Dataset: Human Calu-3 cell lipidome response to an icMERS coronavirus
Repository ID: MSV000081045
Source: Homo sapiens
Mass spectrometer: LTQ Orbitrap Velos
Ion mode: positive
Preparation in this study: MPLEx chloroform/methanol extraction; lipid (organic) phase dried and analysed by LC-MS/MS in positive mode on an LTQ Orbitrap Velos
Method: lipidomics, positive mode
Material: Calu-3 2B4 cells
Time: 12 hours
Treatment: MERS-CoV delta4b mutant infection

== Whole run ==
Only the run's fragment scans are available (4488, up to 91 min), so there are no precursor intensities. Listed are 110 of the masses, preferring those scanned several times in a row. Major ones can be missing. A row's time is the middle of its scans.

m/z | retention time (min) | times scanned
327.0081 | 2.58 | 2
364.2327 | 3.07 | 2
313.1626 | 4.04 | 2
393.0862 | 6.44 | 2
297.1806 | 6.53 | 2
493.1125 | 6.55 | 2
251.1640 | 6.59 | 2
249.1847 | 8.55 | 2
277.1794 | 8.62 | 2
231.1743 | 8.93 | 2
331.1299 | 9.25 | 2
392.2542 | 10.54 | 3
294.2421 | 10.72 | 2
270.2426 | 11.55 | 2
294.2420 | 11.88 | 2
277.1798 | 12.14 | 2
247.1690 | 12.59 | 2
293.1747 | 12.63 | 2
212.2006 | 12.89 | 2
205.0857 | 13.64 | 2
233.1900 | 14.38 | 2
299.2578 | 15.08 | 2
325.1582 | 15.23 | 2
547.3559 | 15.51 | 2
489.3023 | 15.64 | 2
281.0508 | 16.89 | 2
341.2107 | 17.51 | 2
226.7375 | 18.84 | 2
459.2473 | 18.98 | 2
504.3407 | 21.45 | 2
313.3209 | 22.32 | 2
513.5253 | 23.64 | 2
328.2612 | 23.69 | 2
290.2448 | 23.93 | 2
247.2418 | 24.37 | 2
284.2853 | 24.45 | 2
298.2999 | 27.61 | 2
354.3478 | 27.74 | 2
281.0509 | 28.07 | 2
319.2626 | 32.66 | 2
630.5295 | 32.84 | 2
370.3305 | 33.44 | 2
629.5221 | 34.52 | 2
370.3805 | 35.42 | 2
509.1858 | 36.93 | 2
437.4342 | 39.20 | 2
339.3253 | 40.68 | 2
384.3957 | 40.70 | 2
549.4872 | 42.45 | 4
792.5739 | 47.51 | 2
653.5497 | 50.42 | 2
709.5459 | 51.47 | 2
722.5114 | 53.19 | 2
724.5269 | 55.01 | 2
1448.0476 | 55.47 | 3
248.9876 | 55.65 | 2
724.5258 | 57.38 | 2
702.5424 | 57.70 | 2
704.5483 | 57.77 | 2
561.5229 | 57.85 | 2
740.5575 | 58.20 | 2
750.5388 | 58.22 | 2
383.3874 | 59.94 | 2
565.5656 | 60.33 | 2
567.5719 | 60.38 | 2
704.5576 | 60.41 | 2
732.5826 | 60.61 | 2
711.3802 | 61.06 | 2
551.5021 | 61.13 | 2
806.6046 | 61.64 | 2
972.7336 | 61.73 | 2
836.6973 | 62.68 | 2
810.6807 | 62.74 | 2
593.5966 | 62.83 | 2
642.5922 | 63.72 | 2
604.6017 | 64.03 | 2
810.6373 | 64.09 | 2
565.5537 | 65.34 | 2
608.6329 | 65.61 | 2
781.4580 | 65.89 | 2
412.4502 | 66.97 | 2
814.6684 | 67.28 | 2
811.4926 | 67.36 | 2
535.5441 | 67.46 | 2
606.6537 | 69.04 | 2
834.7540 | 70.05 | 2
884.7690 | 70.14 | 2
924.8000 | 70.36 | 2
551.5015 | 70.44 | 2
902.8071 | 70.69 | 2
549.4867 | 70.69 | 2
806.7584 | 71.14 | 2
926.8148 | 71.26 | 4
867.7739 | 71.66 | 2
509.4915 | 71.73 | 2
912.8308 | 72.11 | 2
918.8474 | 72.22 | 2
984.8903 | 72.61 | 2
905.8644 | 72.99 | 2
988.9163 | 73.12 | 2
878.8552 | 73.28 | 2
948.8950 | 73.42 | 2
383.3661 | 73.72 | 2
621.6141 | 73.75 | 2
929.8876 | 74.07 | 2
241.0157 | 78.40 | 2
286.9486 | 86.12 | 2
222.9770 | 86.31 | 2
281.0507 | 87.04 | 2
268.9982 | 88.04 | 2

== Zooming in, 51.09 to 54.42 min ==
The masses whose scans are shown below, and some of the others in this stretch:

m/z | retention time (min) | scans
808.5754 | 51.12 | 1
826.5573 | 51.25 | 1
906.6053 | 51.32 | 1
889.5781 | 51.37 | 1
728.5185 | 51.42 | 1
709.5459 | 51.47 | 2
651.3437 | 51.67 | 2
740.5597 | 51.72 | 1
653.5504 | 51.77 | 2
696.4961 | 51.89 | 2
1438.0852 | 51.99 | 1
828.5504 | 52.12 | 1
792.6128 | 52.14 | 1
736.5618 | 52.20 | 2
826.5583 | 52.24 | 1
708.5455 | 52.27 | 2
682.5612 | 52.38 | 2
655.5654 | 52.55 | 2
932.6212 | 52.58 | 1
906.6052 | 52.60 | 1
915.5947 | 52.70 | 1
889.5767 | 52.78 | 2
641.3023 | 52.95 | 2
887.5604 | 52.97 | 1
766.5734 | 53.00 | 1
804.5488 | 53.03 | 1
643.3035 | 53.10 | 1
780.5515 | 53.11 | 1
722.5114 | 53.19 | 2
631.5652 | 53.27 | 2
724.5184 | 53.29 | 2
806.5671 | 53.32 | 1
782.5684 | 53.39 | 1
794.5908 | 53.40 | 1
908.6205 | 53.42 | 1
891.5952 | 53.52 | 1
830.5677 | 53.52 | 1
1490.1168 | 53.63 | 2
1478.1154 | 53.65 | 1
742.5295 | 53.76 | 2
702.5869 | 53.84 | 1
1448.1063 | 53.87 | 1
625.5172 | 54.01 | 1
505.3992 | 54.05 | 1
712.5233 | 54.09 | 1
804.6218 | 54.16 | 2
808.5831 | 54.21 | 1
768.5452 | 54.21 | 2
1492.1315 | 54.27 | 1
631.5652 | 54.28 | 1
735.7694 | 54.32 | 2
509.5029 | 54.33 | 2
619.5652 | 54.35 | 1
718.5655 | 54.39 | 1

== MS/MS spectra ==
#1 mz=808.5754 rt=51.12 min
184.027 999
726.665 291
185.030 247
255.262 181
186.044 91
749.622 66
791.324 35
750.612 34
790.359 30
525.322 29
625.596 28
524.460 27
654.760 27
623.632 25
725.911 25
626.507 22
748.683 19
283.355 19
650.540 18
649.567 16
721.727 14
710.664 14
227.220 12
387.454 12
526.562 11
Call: Ion formula probably C46H81NO8P+. What was isolated is the M+2 isotope of that ion.

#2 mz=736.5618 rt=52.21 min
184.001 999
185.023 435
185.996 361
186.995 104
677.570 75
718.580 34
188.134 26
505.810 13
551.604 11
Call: Ranked ion formulas (unconfirmed): C43H79NO6P+ 0.58. Under C43H79NO6P+: assigned product ions: 185.996 C6H5NO4P+, 184.001 C3H7NO6P+. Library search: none.

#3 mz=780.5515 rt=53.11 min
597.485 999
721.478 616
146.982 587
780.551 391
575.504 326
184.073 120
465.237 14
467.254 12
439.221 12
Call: Ion C42H80NNaO8P+, likely [M+Na]+ of C42H80NO8P; structure open. (p = 0.83). Class: Glycerophospholipids.
Annotated peaks: m/z 780.551 C42H80NNaO8P+ (precursor) | m/z 721.478 C39H71NaO8P+ loss of C3H9N | m/z 575.504 C37H67O4+ | m/z 146.982 C2H5NaO4P+

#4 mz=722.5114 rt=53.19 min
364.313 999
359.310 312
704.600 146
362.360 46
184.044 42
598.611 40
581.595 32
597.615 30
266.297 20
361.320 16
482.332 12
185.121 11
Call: Composition C41H73NO7P+; not identified further. (p = 0.98) Class: Glycerophospholipids. This scan alone may not settle the call.

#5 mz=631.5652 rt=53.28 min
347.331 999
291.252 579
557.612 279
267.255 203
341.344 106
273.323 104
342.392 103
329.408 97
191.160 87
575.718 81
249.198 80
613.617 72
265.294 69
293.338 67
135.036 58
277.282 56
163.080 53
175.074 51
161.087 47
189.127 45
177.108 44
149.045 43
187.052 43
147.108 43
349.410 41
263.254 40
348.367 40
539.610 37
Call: Ion formula probably C41H75O4+. (p = 0.89).
Annotated peaks: m/z 347.331 C24H43O+ | m/z 291.252 C16H35O4+ | m/z 189.127 C13H17O+

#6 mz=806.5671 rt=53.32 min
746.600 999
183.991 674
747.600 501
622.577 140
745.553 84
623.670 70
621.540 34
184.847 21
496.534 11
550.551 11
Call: Ion formula probably C46H81NO8P+. This scan alone may not settle the call.

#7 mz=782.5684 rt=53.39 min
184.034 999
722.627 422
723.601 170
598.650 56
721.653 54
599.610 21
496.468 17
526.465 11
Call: Ion formula probably C44H81NO8P+. This scan alone may not settle the call.

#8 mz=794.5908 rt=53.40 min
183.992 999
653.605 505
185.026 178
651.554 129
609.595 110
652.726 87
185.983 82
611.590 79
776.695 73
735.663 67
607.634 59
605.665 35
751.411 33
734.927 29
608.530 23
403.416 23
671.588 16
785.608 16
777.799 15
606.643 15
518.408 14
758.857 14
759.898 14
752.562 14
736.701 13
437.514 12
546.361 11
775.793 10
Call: Ion formula probably C42H85NO10P+.
Annotated peaks: m/z 651.554 C40H75O6+ | m/z 183.992 C7H5O4P+•

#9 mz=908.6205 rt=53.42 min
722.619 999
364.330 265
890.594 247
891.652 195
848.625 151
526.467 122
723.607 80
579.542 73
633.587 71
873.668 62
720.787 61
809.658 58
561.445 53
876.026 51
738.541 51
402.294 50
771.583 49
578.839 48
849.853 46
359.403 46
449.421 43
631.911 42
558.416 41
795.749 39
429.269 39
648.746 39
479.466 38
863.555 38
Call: Ion formula probably C47H91NO13P+. This scan alone may not settle the call. (p = 0.79).
Annotated peaks: m/z 723.607 C44H84O5P+ loss of C3H7NO8 | m/z 722.619 C44H85NO4P+ loss of C3H6O9

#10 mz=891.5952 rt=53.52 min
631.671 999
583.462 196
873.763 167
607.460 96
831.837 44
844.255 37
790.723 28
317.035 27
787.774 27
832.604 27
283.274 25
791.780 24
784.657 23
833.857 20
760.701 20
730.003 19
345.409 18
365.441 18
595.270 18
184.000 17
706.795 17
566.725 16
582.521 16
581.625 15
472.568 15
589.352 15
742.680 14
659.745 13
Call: Ion formula probably C47H88O13P+. Another ion of the same compound would help confirm this.

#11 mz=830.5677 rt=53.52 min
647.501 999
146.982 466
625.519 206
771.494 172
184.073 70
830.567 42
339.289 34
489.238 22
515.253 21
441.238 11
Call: Ion C46H82NNaO8P+, likely [M+Na]+ of C46H82NO8P; structure open. (p = 0.78). Class: Glycerophospholipids.
Annotated peaks: m/z 830.567 C46H82NNaO8P+ (precursor) | m/z 771.494 C43H73NaO8P+ loss of C3H9N | m/z 146.982 C2H5NaO4P+

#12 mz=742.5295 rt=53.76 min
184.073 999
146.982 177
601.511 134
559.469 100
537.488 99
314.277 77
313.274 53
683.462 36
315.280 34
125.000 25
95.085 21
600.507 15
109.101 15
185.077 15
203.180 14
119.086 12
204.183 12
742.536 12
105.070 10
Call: Ion formula probably C41H75NO8P+. What was isolated is the M+2 isotope of that ion. (p = 0.58)

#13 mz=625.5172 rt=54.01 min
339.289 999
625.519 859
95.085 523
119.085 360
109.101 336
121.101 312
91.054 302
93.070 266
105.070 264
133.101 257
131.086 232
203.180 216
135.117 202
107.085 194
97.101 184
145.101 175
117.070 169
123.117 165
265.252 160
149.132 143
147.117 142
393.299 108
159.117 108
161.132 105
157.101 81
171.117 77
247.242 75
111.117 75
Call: Ion formula probably C41H69O4+.
Annotated peaks: m/z 625.519 C41H69O4+ (precursor) | m/z 393.299 C24H41O4+ | m/z 339.289 C21H39O3+ | m/z 265.252 C18H33O+ | m/z 247.242 C18H31+ | m/z 203.180 C15H23+ | m/z 171.117 C13H15+ | m/z 161.132 C12H17+ | m/z 159.117 C12H15+ | m/z 157.101 C12H13+ | m/z 149.132 C11H17+ | m/z 147.117 C11H15+ | m/z 145.101 C11H13+ | m/z 135.117 C10H15+ | m/z 133.101 C10H13+ | m/z 131.086 C10H11+ | m/z 123.117 C9H15+ | m/z 121.101 C9H13+ | m/z 119.085 C9H11+ | m/z 117.070 C9H9+ | m/z 111.117 C8H15+ | m/z 109.101 C8H13+ | m/z 107.085 C8H11+ | m/z 105.070 C8H9+ | m/z 97.101 C7H13+ | m/z 95.085 C7H11+ | m/z 93.070 C7H9+ | m/z 91.054 C7H7+

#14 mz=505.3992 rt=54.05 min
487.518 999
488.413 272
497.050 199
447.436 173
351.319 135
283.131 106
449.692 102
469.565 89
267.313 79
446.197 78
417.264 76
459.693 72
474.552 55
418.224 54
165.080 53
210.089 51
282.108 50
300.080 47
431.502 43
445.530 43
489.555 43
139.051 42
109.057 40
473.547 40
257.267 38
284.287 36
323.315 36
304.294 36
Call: Ion formula probably C30H53N2O4+. This scan alone may not settle the call. Much of the strong signal is not assigned to this ion.

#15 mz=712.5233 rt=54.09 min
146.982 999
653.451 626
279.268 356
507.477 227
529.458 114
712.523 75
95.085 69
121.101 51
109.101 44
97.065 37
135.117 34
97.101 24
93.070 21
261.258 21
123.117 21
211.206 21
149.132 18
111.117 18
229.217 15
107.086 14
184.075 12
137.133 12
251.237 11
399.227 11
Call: Probably PC O-30:1, C38H76NO7P, as [M+Na]+. (p = 0.86).
Annotated peaks: m/z 712.523 C38H76NNaO7P+ (precursor) | m/z 653.451 C35H67NaO7P+ loss of C3H9N | m/z 529.458 C33H62NaO3+ loss of C5H14NO4P | m/z 279.268 C19H35O+ | m/z 146.982 C2H5NaO4P+ | m/z 121.101 C9H13+ | m/z 109.101 C8H13+ | m/z 95.085 C7H11+

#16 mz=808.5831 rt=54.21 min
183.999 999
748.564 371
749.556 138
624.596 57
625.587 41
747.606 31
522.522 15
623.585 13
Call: Ion formula probably C46H83NO8P+. This scan alone may not settle the call.

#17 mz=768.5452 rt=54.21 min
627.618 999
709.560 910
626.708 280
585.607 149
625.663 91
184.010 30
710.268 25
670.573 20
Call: Ion formula probably C43H77NO8P+. What was isolated is the M+2 isotope of that ion.

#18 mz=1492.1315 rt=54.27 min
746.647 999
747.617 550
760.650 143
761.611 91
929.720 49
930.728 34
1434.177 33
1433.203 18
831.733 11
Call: Ion formula probably C82H161N2O16P2+. Another ion of the same compound would help confirm this. Much of the strong signal is not assigned to this ion.

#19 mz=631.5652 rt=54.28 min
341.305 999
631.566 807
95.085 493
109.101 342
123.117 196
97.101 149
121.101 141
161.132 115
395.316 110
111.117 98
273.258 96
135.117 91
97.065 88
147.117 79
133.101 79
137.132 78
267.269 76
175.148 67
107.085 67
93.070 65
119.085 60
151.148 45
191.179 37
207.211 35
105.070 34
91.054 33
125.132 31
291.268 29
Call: Ion C41H75O4+, likely [M+H-H2O]+ of C41H76O5; structure open. (p = 0.91). Class: Glycerolipids.
Annotated peaks: m/z 631.566 C41H75O4+ (precursor) | m/z 395.316 C24H43O4+ | m/z 341.305 C21H41O3+ | m/z 273.258 C20H33+ | m/z 267.269 C18H35O+ | m/z 175.148 C13H19+ | m/z 161.132 C12H17+ | m/z 151.148 C11H19+ | m/z 147.117 C11H15+ | m/z 137.132 C10H17+ | m/z 135.117 C10H15+ | m/z 133.101 C10H13+ | m/z 123.117 C9H15+ | m/z 121.101 C9H13+ | m/z 119.085 C9H11+ | m/z 111.117 C8H15+ | m/z 109.101 C8H13+ | m/z 107.085 C8H11+ | m/z 97.101 C7H13+ | m/z 97.065 C6H9O+ | m/z 95.085 C7H11+ | m/z 93.070 C7H9+

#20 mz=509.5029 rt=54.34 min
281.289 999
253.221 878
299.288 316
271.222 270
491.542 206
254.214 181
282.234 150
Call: Composition C32H65N2O2+; not identified further. This scan alone may not settle the call. Much of the strong signal is not assigned to this ion.

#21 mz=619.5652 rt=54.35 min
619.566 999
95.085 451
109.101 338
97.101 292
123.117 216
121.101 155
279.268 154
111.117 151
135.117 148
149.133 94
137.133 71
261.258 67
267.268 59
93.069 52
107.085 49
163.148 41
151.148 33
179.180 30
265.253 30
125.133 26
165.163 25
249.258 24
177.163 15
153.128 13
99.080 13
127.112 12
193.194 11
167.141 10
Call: Ion C40H75O4+, likely [M+H-H2O]+ of C40H76O5; structure open. (p = 0.92). Class: Glycerolipids.
Annotated peaks: m/z 619.566 C40H75O4+ (precursor) | m/z 279.268 C19H35O+ | m/z 267.268 C18H35O+ | m/z 265.253 C18H33O+ | m/z 261.258 C19H33+ | m/z 249.258 C18H33+ | m/z 179.180 C13H23+ | m/z 165.163 C12H21+ | m/z 163.148 C12H19+ | m/z 151.148 C11H19+ | m/z 149.133 C11H17+ | m/z 137.133 C10H17+ | m/z 135.117 C10H15+ | m/z 125.133 C9H17+ | m/z 123.117 C9H15+ | m/z 121.101 C9H13+ | m/z 111.117 C8H15+ | m/z 109.101 C8H13+ | m/z 107.085 C8H11+ | m/z 97.101 C7H13+ | m/z 95.085 C7H11+ | m/z 93.069 C7H9+

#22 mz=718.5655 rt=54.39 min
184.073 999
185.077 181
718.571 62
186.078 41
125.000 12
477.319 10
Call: No confident formula. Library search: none.

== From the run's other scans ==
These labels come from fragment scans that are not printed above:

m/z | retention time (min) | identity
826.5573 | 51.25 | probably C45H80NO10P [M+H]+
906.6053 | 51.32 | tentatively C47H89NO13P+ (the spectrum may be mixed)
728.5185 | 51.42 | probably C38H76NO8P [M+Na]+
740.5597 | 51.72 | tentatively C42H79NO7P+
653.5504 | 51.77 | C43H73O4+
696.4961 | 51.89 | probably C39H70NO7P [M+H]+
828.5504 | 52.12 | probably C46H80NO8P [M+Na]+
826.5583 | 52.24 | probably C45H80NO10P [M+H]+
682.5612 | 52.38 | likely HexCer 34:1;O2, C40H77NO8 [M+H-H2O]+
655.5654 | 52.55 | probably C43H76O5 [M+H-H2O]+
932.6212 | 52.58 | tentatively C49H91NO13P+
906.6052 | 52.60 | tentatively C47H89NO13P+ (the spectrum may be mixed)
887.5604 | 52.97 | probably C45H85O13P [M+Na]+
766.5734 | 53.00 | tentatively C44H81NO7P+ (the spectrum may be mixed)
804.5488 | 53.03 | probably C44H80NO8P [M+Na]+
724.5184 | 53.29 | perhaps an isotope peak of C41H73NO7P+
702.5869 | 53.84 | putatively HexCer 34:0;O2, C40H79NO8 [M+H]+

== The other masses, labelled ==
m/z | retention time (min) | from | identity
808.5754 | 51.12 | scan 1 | perhaps an isotope peak of C46H81NO8P+
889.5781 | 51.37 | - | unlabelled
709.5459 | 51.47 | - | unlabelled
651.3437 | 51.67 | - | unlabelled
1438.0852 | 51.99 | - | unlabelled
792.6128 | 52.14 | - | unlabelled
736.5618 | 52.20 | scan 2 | unlabelled
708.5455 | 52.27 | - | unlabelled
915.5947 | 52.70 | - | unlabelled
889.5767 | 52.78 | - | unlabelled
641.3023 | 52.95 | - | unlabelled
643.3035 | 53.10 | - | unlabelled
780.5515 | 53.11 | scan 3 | probably C42H80NO8P [M+Na]+
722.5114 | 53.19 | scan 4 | probably C41H73NO7P+
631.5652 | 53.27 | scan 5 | tentatively C41H75O4+
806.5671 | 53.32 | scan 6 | tentatively C46H81NO8P+
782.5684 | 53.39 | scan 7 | tentatively C44H81NO8P+
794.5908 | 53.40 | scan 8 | tentatively C42H85NO10P+
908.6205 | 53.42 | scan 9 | tentatively C47H91NO13P+
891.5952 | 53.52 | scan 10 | tentatively C47H88O13P+
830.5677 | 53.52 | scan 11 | probably C46H82NO8P [M+Na]+
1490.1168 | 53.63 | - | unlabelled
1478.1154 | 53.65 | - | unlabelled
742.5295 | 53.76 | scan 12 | perhaps an isotope peak of C41H75NO8P+
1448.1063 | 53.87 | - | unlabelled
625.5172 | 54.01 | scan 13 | tentatively C41H69O4+
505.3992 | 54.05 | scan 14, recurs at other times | tentatively C30H53N2O4+ (the spectrum may be mixed) (perhaps background, or a peak's tail)
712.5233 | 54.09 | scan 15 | likely PC O-30:1, C38H76NO7P [M+Na]+
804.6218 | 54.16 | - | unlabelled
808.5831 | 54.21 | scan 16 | tentatively C46H83NO8P+
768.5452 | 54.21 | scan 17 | perhaps an isotope peak of C43H77NO8P+
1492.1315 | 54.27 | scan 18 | tentatively C82H161N2O16P2+ (the spectrum may be mixed)
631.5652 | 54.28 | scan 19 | probably C41H76O5 [M+H-H2O]+
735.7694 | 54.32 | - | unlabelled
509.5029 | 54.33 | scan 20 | probably C32H65N2O2+ (the spectrum may be mixed)
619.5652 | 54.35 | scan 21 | probably C40H76O5 [M+H-H2O]+
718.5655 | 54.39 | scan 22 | unlabelled